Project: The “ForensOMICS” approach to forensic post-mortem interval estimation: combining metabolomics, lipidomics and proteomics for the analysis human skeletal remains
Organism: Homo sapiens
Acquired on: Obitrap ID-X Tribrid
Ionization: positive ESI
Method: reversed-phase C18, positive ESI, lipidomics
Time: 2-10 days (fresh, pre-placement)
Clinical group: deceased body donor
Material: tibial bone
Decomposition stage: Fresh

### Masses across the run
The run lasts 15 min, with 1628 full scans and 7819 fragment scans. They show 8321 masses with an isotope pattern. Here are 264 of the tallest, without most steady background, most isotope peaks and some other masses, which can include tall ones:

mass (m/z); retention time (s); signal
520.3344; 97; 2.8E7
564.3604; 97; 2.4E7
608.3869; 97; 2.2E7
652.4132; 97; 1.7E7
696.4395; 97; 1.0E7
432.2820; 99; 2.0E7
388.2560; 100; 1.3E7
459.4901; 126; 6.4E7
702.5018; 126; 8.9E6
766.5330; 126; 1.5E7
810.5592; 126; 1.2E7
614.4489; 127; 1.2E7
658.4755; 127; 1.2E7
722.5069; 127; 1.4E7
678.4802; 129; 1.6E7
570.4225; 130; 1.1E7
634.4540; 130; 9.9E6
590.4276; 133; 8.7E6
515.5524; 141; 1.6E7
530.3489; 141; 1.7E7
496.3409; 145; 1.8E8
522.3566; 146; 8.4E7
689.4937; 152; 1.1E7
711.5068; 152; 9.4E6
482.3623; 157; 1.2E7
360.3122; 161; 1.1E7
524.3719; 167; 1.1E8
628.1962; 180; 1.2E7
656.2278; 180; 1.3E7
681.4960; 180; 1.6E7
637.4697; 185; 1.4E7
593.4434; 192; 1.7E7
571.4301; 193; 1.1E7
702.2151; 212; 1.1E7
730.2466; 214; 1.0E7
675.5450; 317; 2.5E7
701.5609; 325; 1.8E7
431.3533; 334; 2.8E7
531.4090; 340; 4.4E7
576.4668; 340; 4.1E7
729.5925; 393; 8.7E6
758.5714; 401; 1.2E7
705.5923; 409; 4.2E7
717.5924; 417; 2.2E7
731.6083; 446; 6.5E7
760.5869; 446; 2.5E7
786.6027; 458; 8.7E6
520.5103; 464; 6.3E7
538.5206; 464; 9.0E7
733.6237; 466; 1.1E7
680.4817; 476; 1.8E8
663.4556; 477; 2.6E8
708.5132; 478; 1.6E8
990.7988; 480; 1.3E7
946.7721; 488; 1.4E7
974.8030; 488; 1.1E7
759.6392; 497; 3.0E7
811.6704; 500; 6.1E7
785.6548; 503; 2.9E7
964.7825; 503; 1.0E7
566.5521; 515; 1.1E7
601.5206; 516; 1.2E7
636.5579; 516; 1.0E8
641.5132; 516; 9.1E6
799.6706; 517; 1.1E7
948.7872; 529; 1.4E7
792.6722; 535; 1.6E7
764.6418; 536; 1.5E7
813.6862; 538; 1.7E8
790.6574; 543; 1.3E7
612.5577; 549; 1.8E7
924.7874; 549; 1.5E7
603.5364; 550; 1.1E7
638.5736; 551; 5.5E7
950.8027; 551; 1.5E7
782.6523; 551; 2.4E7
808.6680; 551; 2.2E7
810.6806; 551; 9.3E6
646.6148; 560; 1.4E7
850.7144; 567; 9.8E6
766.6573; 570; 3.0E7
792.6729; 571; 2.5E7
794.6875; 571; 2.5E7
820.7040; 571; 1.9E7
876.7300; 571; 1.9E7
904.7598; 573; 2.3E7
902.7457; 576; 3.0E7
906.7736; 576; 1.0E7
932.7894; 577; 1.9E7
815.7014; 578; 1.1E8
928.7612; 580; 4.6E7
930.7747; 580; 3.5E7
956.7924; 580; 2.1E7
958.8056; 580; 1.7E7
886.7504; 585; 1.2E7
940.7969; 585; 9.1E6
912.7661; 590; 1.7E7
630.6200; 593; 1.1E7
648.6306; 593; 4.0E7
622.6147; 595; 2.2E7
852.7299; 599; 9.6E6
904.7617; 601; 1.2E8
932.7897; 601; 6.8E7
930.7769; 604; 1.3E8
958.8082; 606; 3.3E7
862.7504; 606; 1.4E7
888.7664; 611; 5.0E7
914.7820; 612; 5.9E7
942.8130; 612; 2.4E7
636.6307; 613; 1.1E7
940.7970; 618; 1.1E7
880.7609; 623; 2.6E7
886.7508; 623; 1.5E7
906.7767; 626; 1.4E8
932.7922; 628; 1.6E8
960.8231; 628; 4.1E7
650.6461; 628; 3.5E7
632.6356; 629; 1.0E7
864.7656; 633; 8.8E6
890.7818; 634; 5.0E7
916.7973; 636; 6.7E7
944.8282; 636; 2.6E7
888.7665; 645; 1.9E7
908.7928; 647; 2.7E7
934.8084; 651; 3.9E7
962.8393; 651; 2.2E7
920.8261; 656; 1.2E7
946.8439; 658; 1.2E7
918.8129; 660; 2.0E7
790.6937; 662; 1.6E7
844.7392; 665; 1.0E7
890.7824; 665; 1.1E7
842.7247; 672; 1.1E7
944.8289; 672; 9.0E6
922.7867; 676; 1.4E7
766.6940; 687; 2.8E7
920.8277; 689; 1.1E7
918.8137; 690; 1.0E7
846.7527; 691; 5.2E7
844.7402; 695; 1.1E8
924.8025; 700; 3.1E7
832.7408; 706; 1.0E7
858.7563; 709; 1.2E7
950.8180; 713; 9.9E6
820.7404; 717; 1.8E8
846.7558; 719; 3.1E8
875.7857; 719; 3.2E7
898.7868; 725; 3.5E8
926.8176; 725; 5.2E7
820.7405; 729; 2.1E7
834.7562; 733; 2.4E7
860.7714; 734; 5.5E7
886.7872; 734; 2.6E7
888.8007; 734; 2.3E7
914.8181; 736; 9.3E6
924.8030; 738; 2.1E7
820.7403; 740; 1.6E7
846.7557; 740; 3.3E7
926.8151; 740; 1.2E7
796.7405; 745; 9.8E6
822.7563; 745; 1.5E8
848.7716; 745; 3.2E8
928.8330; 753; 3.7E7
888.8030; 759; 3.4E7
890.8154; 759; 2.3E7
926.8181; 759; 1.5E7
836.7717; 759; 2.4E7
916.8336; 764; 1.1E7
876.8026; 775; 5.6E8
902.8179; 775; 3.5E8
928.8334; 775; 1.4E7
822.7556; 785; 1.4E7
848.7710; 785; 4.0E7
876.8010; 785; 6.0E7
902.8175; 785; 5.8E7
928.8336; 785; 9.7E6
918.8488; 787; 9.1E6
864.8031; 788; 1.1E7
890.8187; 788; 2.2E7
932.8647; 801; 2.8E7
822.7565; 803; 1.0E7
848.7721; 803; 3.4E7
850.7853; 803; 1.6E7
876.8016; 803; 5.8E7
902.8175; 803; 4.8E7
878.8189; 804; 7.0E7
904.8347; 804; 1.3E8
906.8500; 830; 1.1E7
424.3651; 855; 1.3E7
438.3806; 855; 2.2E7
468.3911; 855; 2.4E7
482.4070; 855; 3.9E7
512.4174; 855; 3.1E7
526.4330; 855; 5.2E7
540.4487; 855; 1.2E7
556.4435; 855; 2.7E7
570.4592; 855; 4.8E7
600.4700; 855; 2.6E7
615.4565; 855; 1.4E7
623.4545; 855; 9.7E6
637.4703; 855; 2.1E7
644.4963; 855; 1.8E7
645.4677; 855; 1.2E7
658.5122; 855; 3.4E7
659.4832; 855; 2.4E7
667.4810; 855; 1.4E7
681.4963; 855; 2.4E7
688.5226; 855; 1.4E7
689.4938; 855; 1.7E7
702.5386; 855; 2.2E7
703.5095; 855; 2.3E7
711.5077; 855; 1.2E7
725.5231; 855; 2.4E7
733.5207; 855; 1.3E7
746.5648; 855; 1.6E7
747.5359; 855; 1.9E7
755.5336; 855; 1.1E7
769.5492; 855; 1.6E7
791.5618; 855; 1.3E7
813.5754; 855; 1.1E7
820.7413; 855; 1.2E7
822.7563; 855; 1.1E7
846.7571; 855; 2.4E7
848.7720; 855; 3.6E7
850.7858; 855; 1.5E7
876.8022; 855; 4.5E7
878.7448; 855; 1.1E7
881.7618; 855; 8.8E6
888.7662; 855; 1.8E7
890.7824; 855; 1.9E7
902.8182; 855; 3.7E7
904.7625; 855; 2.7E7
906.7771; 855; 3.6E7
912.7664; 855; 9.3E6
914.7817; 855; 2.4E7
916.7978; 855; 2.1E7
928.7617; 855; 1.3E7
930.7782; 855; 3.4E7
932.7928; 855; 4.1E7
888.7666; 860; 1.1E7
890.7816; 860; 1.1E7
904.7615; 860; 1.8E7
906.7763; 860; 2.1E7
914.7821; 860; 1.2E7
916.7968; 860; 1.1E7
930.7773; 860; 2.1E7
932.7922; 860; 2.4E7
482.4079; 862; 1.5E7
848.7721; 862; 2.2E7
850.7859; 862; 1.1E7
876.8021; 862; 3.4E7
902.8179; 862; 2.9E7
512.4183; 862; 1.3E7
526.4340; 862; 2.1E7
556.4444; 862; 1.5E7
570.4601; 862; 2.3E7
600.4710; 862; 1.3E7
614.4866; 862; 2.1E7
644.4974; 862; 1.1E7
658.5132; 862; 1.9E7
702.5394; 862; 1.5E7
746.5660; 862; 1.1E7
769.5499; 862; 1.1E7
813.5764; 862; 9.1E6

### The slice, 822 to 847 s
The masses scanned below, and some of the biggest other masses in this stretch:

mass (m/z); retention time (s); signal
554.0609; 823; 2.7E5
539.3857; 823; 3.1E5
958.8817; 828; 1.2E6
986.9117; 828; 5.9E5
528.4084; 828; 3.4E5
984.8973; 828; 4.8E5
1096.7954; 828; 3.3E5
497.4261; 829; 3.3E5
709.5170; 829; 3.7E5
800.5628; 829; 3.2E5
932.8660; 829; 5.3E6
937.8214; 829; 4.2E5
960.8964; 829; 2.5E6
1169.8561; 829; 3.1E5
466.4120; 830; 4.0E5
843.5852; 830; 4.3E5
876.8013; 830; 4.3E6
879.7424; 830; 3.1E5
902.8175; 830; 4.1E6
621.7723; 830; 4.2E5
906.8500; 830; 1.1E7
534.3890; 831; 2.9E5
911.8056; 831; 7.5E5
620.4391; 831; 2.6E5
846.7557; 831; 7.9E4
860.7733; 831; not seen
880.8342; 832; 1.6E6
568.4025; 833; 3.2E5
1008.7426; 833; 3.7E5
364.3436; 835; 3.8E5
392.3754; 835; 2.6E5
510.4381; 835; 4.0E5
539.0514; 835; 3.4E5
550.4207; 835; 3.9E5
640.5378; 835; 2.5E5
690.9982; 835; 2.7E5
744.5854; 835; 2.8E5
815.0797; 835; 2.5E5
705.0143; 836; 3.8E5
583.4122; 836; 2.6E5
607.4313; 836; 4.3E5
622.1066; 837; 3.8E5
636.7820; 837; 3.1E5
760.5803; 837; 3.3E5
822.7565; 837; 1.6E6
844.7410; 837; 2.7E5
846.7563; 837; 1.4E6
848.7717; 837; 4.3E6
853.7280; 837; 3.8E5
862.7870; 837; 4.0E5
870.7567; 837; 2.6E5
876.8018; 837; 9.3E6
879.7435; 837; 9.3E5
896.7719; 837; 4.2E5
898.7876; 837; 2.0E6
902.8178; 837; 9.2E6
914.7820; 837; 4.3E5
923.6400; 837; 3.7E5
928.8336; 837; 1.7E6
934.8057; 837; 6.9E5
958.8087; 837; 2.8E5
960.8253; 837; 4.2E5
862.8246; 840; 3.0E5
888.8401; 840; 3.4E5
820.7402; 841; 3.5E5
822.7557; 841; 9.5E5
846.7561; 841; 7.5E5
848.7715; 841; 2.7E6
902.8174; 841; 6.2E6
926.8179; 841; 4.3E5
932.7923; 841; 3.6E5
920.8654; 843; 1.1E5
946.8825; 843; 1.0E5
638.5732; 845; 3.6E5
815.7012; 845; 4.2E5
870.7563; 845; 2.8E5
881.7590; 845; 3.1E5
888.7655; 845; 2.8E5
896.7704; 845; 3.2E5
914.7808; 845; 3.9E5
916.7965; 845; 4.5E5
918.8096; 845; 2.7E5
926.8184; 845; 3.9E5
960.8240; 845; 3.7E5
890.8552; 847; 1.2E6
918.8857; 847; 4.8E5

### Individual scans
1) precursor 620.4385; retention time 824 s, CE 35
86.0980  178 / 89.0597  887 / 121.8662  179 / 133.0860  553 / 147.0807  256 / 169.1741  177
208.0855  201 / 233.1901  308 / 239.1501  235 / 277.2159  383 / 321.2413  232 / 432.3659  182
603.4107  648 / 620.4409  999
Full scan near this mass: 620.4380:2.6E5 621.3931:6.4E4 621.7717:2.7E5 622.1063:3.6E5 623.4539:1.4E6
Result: Neutral losses: NH3 to 603.4107. Fragments with one fitting formula: 89.0597 C4H9O2+. No confident formula. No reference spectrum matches.

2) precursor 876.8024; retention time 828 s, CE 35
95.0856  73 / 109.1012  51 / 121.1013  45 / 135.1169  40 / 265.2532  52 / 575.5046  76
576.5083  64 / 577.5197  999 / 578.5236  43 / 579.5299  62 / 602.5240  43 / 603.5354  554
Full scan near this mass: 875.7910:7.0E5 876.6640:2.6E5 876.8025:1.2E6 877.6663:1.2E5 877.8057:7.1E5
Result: triacylglycerol; TG 52:2; C55H102O6; [M+NH4]+.
Assigned peaks:
  95.0856 = C7H11+
  109.1012 = C8H13+
  121.1013 = C9H13+
  135.1169 = C10H15+
  265.2532 = C18H33O+
  575.5046 = C37H67O4+
  577.5197 = C37H69O4+
  603.5354 = C39H71O4+

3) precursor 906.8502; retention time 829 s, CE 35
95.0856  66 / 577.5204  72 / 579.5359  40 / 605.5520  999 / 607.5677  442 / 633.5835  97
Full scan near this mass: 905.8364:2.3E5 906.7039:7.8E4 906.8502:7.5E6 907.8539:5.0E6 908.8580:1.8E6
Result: Lipid: TG 54:1 (C57H108O6, [M+NH4]+).
Assigned peaks:
  95.0856 = C7H11+
  577.5204 = C37H69O4+
  579.5359 = C37H71O4+
  605.5520 = C39H73O4+
  607.5677 = C39H75O4+
  633.5835 = C41H77O4+

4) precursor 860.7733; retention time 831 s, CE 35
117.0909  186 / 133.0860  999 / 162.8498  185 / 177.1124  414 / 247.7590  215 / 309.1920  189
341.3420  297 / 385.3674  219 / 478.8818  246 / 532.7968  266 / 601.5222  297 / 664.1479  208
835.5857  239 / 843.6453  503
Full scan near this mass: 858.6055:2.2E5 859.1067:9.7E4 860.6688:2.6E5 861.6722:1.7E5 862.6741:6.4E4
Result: Likely formula C54H98O6 ([M+NH4]+, ion C54H102NO6+).

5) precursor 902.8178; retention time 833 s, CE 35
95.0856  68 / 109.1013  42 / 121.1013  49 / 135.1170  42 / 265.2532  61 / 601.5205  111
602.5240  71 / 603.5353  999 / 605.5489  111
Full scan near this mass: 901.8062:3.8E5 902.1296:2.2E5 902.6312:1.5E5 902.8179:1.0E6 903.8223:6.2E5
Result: Likely formula C57H104O6 ([M+NH4]+, ion C57H108NO6+).
Assigned peaks:
  95.0856 = C7H11+
  109.1013 = C8H13+
  121.1013 = C9H13+
  135.1170 = C10H15+
  265.2532 = C18H33O+
  601.5205 = C39H69O4+
  603.5353 = C39H71O4+
  605.5489 = C39H73O4+

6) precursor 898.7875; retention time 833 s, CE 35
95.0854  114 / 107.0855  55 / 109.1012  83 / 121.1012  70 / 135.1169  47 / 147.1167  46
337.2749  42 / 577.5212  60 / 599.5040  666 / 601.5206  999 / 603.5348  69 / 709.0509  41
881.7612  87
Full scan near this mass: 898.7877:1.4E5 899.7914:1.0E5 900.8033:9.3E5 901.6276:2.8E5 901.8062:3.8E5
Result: Likely formula C57H100O6 ([M+NH4]+, ion C57H104NO6+). Class: Glycerolipids.
Assigned peaks:
  95.0854 = C7H11+
  107.0855 = C8H11+
  109.1012 = C8H13+
  121.1012 = C9H13+
  135.1169 = C10H15+
  147.1167 = C11H15+
  337.2749 = C21H37O3+
  577.5212 = C37H69O4+
  599.5040 = C39H67O4+
  601.5206 = C39H69O4+
  603.5348 = C39H71O4+
  881.7612 = C57H101O6+ (loss of NH3)

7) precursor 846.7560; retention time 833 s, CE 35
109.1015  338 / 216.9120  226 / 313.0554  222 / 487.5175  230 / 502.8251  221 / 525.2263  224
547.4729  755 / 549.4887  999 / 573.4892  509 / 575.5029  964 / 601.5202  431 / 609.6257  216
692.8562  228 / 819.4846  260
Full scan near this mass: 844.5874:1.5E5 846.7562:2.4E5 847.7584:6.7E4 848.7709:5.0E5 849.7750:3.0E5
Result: [M+NH4]+ of TG 50:3, C53H96O6 (rule-based lipid annotation).
Assigned peaks:
  109.1015 = C8H13+
  547.4729 = C35H63O4+
  549.4887 = C35H65O4+
  573.4892 = C37H65O4+
  575.5029 = C37H67O4+
  601.5202 = C39H69O4+

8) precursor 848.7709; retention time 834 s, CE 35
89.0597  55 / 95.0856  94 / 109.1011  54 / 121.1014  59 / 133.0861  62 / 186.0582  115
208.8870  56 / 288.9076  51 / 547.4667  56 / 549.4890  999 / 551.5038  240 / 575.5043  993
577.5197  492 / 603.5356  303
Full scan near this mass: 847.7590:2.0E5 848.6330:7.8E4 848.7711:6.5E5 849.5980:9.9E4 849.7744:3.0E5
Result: Lipid: TG 50:2 (C53H98O6, [M+NH4]+). Sum composition; the individual chains are not resolved.
Assigned peaks:
  95.0856 = C7H11+
  109.1011 = C8H13+
  121.1014 = C9H13+
  549.4890 = C35H65O4+
  551.5038 = C35H67O4+
  575.5043 = C37H67O4+
  577.5197 = C37H69O4+
  603.5356 = C39H71O4+

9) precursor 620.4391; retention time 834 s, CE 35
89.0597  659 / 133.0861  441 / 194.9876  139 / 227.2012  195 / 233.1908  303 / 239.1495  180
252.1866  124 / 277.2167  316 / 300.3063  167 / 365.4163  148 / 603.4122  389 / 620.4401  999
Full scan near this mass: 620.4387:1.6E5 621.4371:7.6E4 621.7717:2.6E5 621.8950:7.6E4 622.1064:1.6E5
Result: Likely formula C32H58O10 ([M+NH4]+, ion C32H62NO10+).
Assigned peaks:
  89.0597 = C4H9O2+
  227.2012 = C14H27O2+
  233.1908 = C16H25O+
  239.1495 = C10H23O6+
  252.1866 = C19H24+•
  277.2167 = C18H29O2+
  603.4122 = C32H59O10+ (loss of NH3)
  620.4401 = C32H62NO10+ (precursor)
Chance of each structure for C32H58O10 [M+NH4]+:
  Igepal CA, CC(C)(C)CC(C)(C)c1ccc(OCCOCCOCCOCCOCCOCCOCCOCCOCCO)cc1: 0.29
  CCCCCCCCc1ccc(OCCOCCOCCOCCOCCOCCOCCOCCOCCO)cc1: 0.17
  CCCCCCCCc1ccccc1OCCOCCOCCOCCOCCOCCOCCOCCOCCO: 0.03
  something else: 0.51

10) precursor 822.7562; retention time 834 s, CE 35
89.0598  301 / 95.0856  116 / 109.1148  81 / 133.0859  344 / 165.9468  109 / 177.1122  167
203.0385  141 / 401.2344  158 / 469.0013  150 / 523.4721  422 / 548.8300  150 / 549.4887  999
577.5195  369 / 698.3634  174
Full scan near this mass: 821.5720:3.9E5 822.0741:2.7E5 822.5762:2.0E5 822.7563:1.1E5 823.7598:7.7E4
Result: Likely formula C51H96O6 ([M+NH4]+, ion C51H100NO6+). Class: Glycerolipids.
Assigned peaks:
  95.0856 = C7H11+
  523.4721 = C33H63O4+
  549.4887 = C35H65O4+
  577.5195 = C37H69O4+

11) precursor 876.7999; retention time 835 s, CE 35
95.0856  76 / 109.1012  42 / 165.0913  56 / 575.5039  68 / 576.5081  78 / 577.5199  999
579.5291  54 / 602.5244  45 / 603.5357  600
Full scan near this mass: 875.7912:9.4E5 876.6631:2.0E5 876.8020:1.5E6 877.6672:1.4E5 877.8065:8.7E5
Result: [M+NH4]+ of TG 52:2, C55H102O6 (rule-based lipid annotation).
Assigned peaks:
  95.0856 = C7H11+
  109.1012 = C8H13+
  165.0913 = C10H13O2+
  575.5039 = C37H67O4+
  577.5199 = C37H69O4+
  603.5357 = C39H71O4+

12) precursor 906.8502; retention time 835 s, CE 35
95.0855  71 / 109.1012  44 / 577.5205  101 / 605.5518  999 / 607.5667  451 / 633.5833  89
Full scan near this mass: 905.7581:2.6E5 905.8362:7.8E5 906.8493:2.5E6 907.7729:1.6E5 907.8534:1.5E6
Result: Lipid: TG 54:1 (C57H108O6, [M+NH4]+).
Assigned peaks:
  95.0855 = C7H11+
  109.1012 = C8H13+
  577.5205 = C37H69O4+
  605.5518 = C39H73O4+
  607.5667 = C39H75O4+
  633.5833 = C41H77O4+

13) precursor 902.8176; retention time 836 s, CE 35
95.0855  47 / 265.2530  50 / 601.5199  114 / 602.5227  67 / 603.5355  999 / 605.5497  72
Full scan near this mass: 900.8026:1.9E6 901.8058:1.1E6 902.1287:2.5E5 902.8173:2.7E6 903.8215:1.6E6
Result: Lipid: TG 54:3 (C57H104O6, [M+NH4]+). Only the total of carbons and double bonds is known.
Assigned peaks:
  95.0855 = C7H11+
  265.2530 = C18H33O+
  601.5199 = C39H69O4+
  603.5355 = C39H71O4+
  605.5497 = C39H73O4+

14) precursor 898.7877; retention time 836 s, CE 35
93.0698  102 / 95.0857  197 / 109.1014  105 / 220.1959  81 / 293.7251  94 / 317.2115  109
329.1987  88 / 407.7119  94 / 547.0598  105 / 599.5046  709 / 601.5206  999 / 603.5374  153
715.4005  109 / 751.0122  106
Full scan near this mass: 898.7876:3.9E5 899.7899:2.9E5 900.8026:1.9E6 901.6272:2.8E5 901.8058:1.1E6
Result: Likely formula C57H100O6 ([M+NH4]+, ion C57H104NO6+).
Assigned peaks:
  93.0698 = C7H9+
  95.0857 = C7H11+
  109.1014 = C8H13+
  317.2115 = C20H29O3+
  599.5046 = C39H67O4+
  601.5206 = C39H69O4+
  603.5374 = C39H71O4+

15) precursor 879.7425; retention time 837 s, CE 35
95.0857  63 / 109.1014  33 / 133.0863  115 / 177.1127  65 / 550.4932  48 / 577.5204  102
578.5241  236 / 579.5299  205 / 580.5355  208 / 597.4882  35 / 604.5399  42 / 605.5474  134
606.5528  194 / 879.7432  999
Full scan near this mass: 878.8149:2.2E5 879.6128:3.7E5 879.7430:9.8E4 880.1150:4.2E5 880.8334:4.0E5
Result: Ion formula probably C55H100NaO6+.
Assigned peaks:
  95.0857 = C7H11+
  109.1014 = C8H13+
  577.5204 = C37H69O4+
  597.4882 = C39H65O4+
  605.5474 = C37H74NaO4+
  879.7432 = C55H100NaO6+ (precursor)

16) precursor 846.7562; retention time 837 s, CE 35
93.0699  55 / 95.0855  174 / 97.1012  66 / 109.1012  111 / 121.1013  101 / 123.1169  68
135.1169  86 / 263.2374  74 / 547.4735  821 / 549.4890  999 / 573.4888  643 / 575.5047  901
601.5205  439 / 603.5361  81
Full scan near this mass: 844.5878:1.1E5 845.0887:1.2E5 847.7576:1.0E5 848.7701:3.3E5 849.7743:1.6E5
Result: triacylglycerol; TG 50:3; C53H96O6; [M+NH4]+.
Assigned peaks:
  93.0699 = C7H9+
  95.0855 = C7H11+
  97.1012 = C7H13+
  109.1012 = C8H13+
  121.1013 = C9H13+
  123.1169 = C9H15+
  135.1169 = C10H15+
  263.2374 = C18H31O+
  547.4735 = C35H63O4+
  549.4890 = C35H65O4+
  573.4888 = C37H65O4+
  575.5047 = C37H67O4+
  601.5205 = C39H69O4+
  603.5361 = C39H71O4+

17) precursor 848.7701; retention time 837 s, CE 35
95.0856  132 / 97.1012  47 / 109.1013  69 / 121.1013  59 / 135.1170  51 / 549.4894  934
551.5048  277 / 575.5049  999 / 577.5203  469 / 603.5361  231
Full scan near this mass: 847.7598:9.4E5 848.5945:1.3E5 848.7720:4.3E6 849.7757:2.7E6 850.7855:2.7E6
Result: triacylglycerol; TG 50:2; C53H98O6; [M+NH4]+.
Assigned peaks:
  95.0856 = C7H11+
  97.1012 = C7H13+
  109.1013 = C8H13+
  121.1013 = C9H13+
  135.1170 = C10H15+
  549.4894 = C35H65O4+
  551.5048 = C35H67O4+
  575.5049 = C37H67O4+
  577.5203 = C37H69O4+
  603.5361 = C39H71O4+

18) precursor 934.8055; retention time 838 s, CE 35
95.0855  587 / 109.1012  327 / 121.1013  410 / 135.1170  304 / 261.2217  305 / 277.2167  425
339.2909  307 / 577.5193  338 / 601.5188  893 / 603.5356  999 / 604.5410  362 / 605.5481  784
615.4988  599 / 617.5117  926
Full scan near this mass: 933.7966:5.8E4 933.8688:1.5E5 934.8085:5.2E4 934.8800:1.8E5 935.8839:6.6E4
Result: Ion formula probably C57H108NO8+. The spectrum may be mixed.
Assigned peaks:
  95.0855 = C7H11+
  109.1012 = C8H13+
  121.1013 = C9H13+
  135.1170 = C10H15+
  261.2217 = C18H29O+
  277.2167 = C18H29O2+
  339.2909 = C21H39O3+
  577.5193 = C37H69O4+
  601.5188 = C39H69O4+
  603.5356 = C39H71O4+

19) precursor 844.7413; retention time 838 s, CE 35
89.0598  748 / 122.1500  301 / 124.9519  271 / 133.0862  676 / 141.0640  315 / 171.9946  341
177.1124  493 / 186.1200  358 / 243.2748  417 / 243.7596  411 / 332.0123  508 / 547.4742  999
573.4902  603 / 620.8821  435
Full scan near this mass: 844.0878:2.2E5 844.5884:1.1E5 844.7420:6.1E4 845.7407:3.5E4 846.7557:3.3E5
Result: Ion formula probably C53H98NO6+.
Assigned peaks:
  547.4742 = C35H63O4+
  573.4902 = C37H65O4+

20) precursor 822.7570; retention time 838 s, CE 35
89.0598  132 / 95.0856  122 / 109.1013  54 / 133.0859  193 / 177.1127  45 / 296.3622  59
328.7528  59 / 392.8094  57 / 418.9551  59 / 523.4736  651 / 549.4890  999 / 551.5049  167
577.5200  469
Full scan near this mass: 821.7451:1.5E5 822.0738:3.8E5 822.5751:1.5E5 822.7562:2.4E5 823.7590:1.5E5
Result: Level 3: TG 48:1 | C51H96O6 | [M+NH4]+.
Assigned peaks:
  95.0856 = C7H11+
  109.1013 = C8H13+
  523.4736 = C33H63O4+
  549.4890 = C35H65O4+
  551.5049 = C35H67O4+
  577.5200 = C37H69O4+

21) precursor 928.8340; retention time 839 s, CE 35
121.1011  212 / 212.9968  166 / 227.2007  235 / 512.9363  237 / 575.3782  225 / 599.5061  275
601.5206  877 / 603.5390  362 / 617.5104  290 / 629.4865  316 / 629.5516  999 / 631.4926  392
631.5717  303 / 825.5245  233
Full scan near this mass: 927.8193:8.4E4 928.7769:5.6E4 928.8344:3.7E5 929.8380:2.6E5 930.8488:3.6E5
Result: triacylglycerol; TG 56:4; C59H106O6; [M+NH4]+.
Assigned peaks:
  121.1011 = C9H13+
  227.2007 = C14H27O2+
  599.5061 = C39H67O4+
  601.5206 = C39H69O4+
  629.5516 = C41H73O4+
  631.4926 = C39H67O6+

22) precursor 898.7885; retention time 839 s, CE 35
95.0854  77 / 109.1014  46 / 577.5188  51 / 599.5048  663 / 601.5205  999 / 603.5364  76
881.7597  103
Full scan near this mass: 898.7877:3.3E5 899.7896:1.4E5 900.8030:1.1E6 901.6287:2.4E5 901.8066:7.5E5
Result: Likely formula C57H100O6 ([M+NH4]+, ion C57H104NO6+). Class: Glycerolipids.
Assigned peaks:
  95.0854 = C7H11+
  109.1014 = C8H13+
  577.5188 = C37H69O4+
  599.5048 = C39H67O4+
  601.5205 = C39H69O4+
  603.5364 = C39H71O4+
  881.7597 = C57H101O6+ (loss of NH3)

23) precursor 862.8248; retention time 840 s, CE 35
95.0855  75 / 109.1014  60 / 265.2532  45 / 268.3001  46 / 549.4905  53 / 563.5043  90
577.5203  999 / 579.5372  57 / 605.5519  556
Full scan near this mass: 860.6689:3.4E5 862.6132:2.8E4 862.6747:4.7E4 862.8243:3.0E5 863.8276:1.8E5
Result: Likely formula C55H104O5 ([M+NH4]+, ion C55H108NO5+). Class: Glycerolipids.
Assigned peaks:
  95.0855 = C7H11+
  109.1014 = C8H13+
  265.2532 = C18H33O+
  268.3001 = C18H38N+
  563.5043 = C36H67O4+
  577.5203 = C37H69O4+
  579.5372 = C37H71O4+
  605.5519 = C39H73O4+

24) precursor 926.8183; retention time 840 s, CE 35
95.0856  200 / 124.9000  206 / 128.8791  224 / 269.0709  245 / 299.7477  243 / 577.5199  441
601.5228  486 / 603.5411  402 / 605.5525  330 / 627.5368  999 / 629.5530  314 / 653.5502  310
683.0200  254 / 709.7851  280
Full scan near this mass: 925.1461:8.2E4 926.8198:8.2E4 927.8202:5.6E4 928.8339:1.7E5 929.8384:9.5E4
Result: Likely formula C59H104O6 ([M+NH4]+, ion C59H108NO6+). Class: Glycerolipids.
Assigned peaks:
  95.0856 = C7H11+
  577.5199 = C37H69O4+
  605.5525 = C39H73O4+
  627.5368 = C41H71O4+
  629.5530 = C41H73O4+
  653.5502 = C43H73O4+

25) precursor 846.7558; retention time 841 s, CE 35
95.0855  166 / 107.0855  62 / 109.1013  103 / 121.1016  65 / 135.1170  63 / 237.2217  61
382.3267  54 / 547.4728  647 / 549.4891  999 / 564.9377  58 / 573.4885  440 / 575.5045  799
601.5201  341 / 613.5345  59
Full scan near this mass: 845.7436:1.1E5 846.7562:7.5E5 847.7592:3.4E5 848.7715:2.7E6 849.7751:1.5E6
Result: Level 3: TG 50:3 | C53H96O6 | [M+NH4]+. Sum composition; the individual chains are not resolved.
Assigned peaks:
  95.0855 = C7H11+
  107.0855 = C8H11+
  109.1013 = C8H13+
  121.1016 = C9H13+
  135.1170 = C10H15+
  237.2217 = C16H29O+
  547.4728 = C35H63O4+
  549.4891 = C35H65O4+
  573.4885 = C37H65O4+
  575.5045 = C37H67O4+
  601.5201 = C39H69O4+

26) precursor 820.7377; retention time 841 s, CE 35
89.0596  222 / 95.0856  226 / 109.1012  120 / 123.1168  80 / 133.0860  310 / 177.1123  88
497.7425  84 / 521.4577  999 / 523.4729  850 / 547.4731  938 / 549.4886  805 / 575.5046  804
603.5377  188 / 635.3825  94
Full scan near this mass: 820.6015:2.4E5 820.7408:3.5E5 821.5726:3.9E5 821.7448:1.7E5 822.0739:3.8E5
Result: [M+NH4]+ of TG 48:2, C51H94O6 (rule-based lipid annotation).
Assigned peaks:
  95.0856 = C7H11+
  109.1012 = C8H13+
  123.1168 = C9H15+
  521.4577 = C33H61O4+
  523.4729 = C33H63O4+
  547.4731 = C35H63O4+
  549.4886 = C35H65O4+
  575.5046 = C37H67O4+

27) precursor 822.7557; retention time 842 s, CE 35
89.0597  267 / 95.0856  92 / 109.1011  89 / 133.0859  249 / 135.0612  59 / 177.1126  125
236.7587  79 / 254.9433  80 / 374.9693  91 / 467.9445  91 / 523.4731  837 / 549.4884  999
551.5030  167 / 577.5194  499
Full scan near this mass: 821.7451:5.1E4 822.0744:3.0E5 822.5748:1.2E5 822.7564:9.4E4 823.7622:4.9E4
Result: Likely formula C51H96O6 ([M+NH4]+, ion C51H100NO6+).
Assigned peaks:
  95.0856 = C7H11+
  109.1011 = C8H13+
  523.4731 = C33H63O4+
  549.4884 = C35H65O4+
  551.5030 = C35H67O4+
  577.5194 = C37H69O4+

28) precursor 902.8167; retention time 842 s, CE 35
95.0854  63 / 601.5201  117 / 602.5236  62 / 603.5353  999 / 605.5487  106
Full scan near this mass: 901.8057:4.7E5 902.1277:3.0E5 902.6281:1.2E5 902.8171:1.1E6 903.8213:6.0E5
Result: [M+NH4]+ of TG 54:3, C57H104O6 (rule-based lipid annotation).
Assigned peaks:
  95.0854 = C7H11+
  601.5201 = C39H69O4+
  603.5353 = C39H71O4+
  605.5487 = C39H73O4+

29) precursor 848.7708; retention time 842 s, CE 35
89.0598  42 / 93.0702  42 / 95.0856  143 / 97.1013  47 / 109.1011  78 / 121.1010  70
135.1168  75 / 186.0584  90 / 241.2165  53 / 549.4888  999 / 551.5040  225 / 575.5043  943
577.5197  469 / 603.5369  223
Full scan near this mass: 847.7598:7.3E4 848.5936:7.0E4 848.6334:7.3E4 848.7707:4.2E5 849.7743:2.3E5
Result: Level 3: TG 50:2 | C53H98O6 | [M+NH4]+. Only the total of carbons and double bonds is known.
Assigned peaks:
  93.0702 = C7H9+
  95.0856 = C7H11+
  97.1013 = C7H13+
  109.1011 = C8H13+
  121.1010 = C9H13+
  135.1168 = C10H15+
  241.2165 = C15H29O2+
  549.4888 = C35H65O4+
  551.5040 = C35H67O4+
  575.5043 = C37H67O4+
  577.5197 = C37H69O4+
  603.5369 = C39H71O4+

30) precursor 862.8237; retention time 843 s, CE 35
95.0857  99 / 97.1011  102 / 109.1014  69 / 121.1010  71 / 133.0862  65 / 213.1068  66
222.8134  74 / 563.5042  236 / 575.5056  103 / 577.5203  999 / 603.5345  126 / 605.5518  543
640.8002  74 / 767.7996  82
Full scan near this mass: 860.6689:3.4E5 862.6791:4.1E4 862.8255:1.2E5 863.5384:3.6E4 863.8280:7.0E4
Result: Likely formula C55H104O5 ([M+NH4]+, ion C55H108NO5+). Class: Glycerolipids.
Assigned peaks:
  95.0857 = C7H11+
  97.1011 = C7H13+
  109.1014 = C8H13+
  121.1010 = C9H13+
  563.5042 = C36H67O4+
  577.5203 = C37H69O4+
  605.5518 = C39H73O4+
  767.7996 = C54H103O+ (loss of CH5NO4)

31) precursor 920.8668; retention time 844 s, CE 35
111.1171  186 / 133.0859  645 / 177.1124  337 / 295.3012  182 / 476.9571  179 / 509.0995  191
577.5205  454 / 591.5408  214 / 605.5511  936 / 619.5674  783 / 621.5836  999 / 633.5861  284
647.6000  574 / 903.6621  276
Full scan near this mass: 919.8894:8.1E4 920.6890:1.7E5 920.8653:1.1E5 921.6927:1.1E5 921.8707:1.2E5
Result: Likely formula C58H110O6 ([M+NH4]+, ion C58H114NO6+).
Assigned peaks:
  111.1171 = C8H15+
  577.5205 = C37H69O4+
  605.5511 = C39H73O4+
  619.5674 = C40H75O4+
  621.5836 = C40H77O4+
  647.6000 = C42H79O4+

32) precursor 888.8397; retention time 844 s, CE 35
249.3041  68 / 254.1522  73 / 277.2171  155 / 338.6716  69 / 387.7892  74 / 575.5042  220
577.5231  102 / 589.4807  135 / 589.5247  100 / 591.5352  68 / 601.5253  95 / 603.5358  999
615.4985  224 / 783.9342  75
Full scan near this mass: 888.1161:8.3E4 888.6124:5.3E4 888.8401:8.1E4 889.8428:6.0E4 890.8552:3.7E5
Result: Likely formula C57H106O5 ([M+NH4]+, ion C57H110NO5+).
Assigned peaks:
  277.2171 = C18H29O2+
  575.5042 = C37H67O4+
  591.5352 = C38H71O4+
  603.5358 = C39H71O4+

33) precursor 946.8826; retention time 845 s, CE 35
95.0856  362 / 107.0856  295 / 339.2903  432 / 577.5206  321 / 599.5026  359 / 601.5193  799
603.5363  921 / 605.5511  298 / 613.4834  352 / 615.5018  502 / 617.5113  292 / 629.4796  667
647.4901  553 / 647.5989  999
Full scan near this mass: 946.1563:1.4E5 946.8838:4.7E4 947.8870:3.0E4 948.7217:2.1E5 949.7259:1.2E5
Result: Level 3: TG 57:2 | C60H112O6 | [M+NH4]+. Only the total of carbons and double bonds is known.
Assigned peaks:
  95.0856 = C7H11+
  107.0856 = C8H11+
  339.2903 = C21H39O3+
  577.5206 = C37H69O4+
  603.5363 = C39H71O4+
  605.5511 = C39H73O4+
  647.5989 = C42H79O4+

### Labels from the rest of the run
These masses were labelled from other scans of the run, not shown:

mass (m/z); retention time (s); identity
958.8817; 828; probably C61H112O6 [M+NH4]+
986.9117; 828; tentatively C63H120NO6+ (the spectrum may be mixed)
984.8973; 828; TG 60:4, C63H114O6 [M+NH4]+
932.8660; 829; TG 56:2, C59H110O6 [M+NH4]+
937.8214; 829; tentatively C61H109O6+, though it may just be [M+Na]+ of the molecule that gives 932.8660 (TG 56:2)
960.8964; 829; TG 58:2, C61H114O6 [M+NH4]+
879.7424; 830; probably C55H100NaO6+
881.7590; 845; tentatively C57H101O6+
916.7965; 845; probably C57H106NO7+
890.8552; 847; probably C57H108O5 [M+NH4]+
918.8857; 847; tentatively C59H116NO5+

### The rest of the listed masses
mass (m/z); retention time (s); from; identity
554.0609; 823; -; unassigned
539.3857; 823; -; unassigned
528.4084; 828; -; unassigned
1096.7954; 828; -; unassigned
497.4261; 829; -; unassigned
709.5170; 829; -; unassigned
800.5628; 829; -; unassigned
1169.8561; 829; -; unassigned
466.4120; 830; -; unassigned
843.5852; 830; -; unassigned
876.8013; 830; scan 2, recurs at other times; TG 52:2, C55H102O6 [M+NH4]+ (perhaps background, or a peak's tail)
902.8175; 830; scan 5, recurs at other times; probably C57H104O6 [M+NH4]+ (perhaps background, or a peak's tail)
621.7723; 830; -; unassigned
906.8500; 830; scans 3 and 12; TG 54:1, C57H108O6 [M+NH4]+
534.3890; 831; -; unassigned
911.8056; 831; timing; probably [M+Na]+ of the molecule that gives 906.8500 (TG 54:1)
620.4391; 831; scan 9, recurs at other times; probably C32H58O10 [M+NH4]+ (perhaps background, or a peak's tail)
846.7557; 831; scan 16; TG 50:3, C53H96O6 [M+NH4]+
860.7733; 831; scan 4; probably C54H98O6 [M+NH4]+ (not in the survey scan, so doubtful)
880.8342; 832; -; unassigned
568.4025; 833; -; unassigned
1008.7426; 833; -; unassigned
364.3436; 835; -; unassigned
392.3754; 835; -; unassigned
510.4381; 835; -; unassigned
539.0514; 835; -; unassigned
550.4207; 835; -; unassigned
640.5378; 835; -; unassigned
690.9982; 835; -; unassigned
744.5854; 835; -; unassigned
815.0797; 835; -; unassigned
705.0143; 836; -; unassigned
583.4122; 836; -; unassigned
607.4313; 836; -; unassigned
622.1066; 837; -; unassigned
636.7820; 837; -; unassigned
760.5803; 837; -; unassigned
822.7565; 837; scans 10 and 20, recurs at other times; TG 48:1, C51H96O6 [M+NH4]+ (perhaps background, or a peak's tail)
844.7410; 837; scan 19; tentatively C53H98NO6+
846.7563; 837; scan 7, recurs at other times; TG 50:3, C53H96O6 [M+NH4]+ (perhaps background, or a peak's tail)
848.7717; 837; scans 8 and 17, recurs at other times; TG 50:2, C53H98O6 [M+NH4]+ (perhaps background, or a peak's tail)
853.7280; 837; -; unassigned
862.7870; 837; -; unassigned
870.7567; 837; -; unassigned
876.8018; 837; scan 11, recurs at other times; TG 52:2, C55H102O6 [M+NH4]+ (perhaps background, or a peak's tail)
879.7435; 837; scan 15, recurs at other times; tentatively C55H100NaO6+ (perhaps background, or a peak's tail)
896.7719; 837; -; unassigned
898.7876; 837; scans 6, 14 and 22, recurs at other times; probably C57H100O6 [M+NH4]+ (perhaps background, or a peak's tail)
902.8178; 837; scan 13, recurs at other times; TG 54:3, C57H104O6 [M+NH4]+ (perhaps background, or a peak's tail)
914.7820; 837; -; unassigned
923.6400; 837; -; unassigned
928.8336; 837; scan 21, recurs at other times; TG 56:4, C59H106O6 [M+NH4]+ (perhaps background, or a peak's tail)
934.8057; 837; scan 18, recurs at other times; tentatively C57H108NO8+ (the spectrum may be mixed) (perhaps background, or a peak's tail)
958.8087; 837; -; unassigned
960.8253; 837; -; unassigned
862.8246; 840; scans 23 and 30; probably C55H104O5 [M+NH4]+
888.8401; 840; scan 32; probably C57H106O5 [M+NH4]+
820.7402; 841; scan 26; TG 48:2, C51H94O6 [M+NH4]+
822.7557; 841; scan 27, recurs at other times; probably C51H96O6 [M+NH4]+ (perhaps background, or a peak's tail)
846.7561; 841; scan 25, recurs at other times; TG 50:3, C53H96O6 [M+NH4]+ (perhaps background, or a peak's tail)
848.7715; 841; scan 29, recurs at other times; TG 50:2, C53H98O6 [M+NH4]+ (perhaps background, or a peak's tail)
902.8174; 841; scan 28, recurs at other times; TG 54:3, C57H104O6 [M+NH4]+ (perhaps background, or a peak's tail)
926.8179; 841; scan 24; probably C59H104O6 [M+NH4]+
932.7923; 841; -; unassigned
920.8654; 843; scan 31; probably C58H110O6 [M+NH4]+
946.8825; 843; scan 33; TG 57:2, C60H112O6 [M+NH4]+
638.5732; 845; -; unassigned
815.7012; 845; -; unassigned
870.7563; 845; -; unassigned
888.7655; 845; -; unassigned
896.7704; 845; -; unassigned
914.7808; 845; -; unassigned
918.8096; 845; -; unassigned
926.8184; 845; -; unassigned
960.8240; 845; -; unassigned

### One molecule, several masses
- At 830 s, 2 masses probably come from one molecule, TG 54:1 (C57H108O6): 906.8500 [M+NH4]+ and 911.8056 [M+Na]+.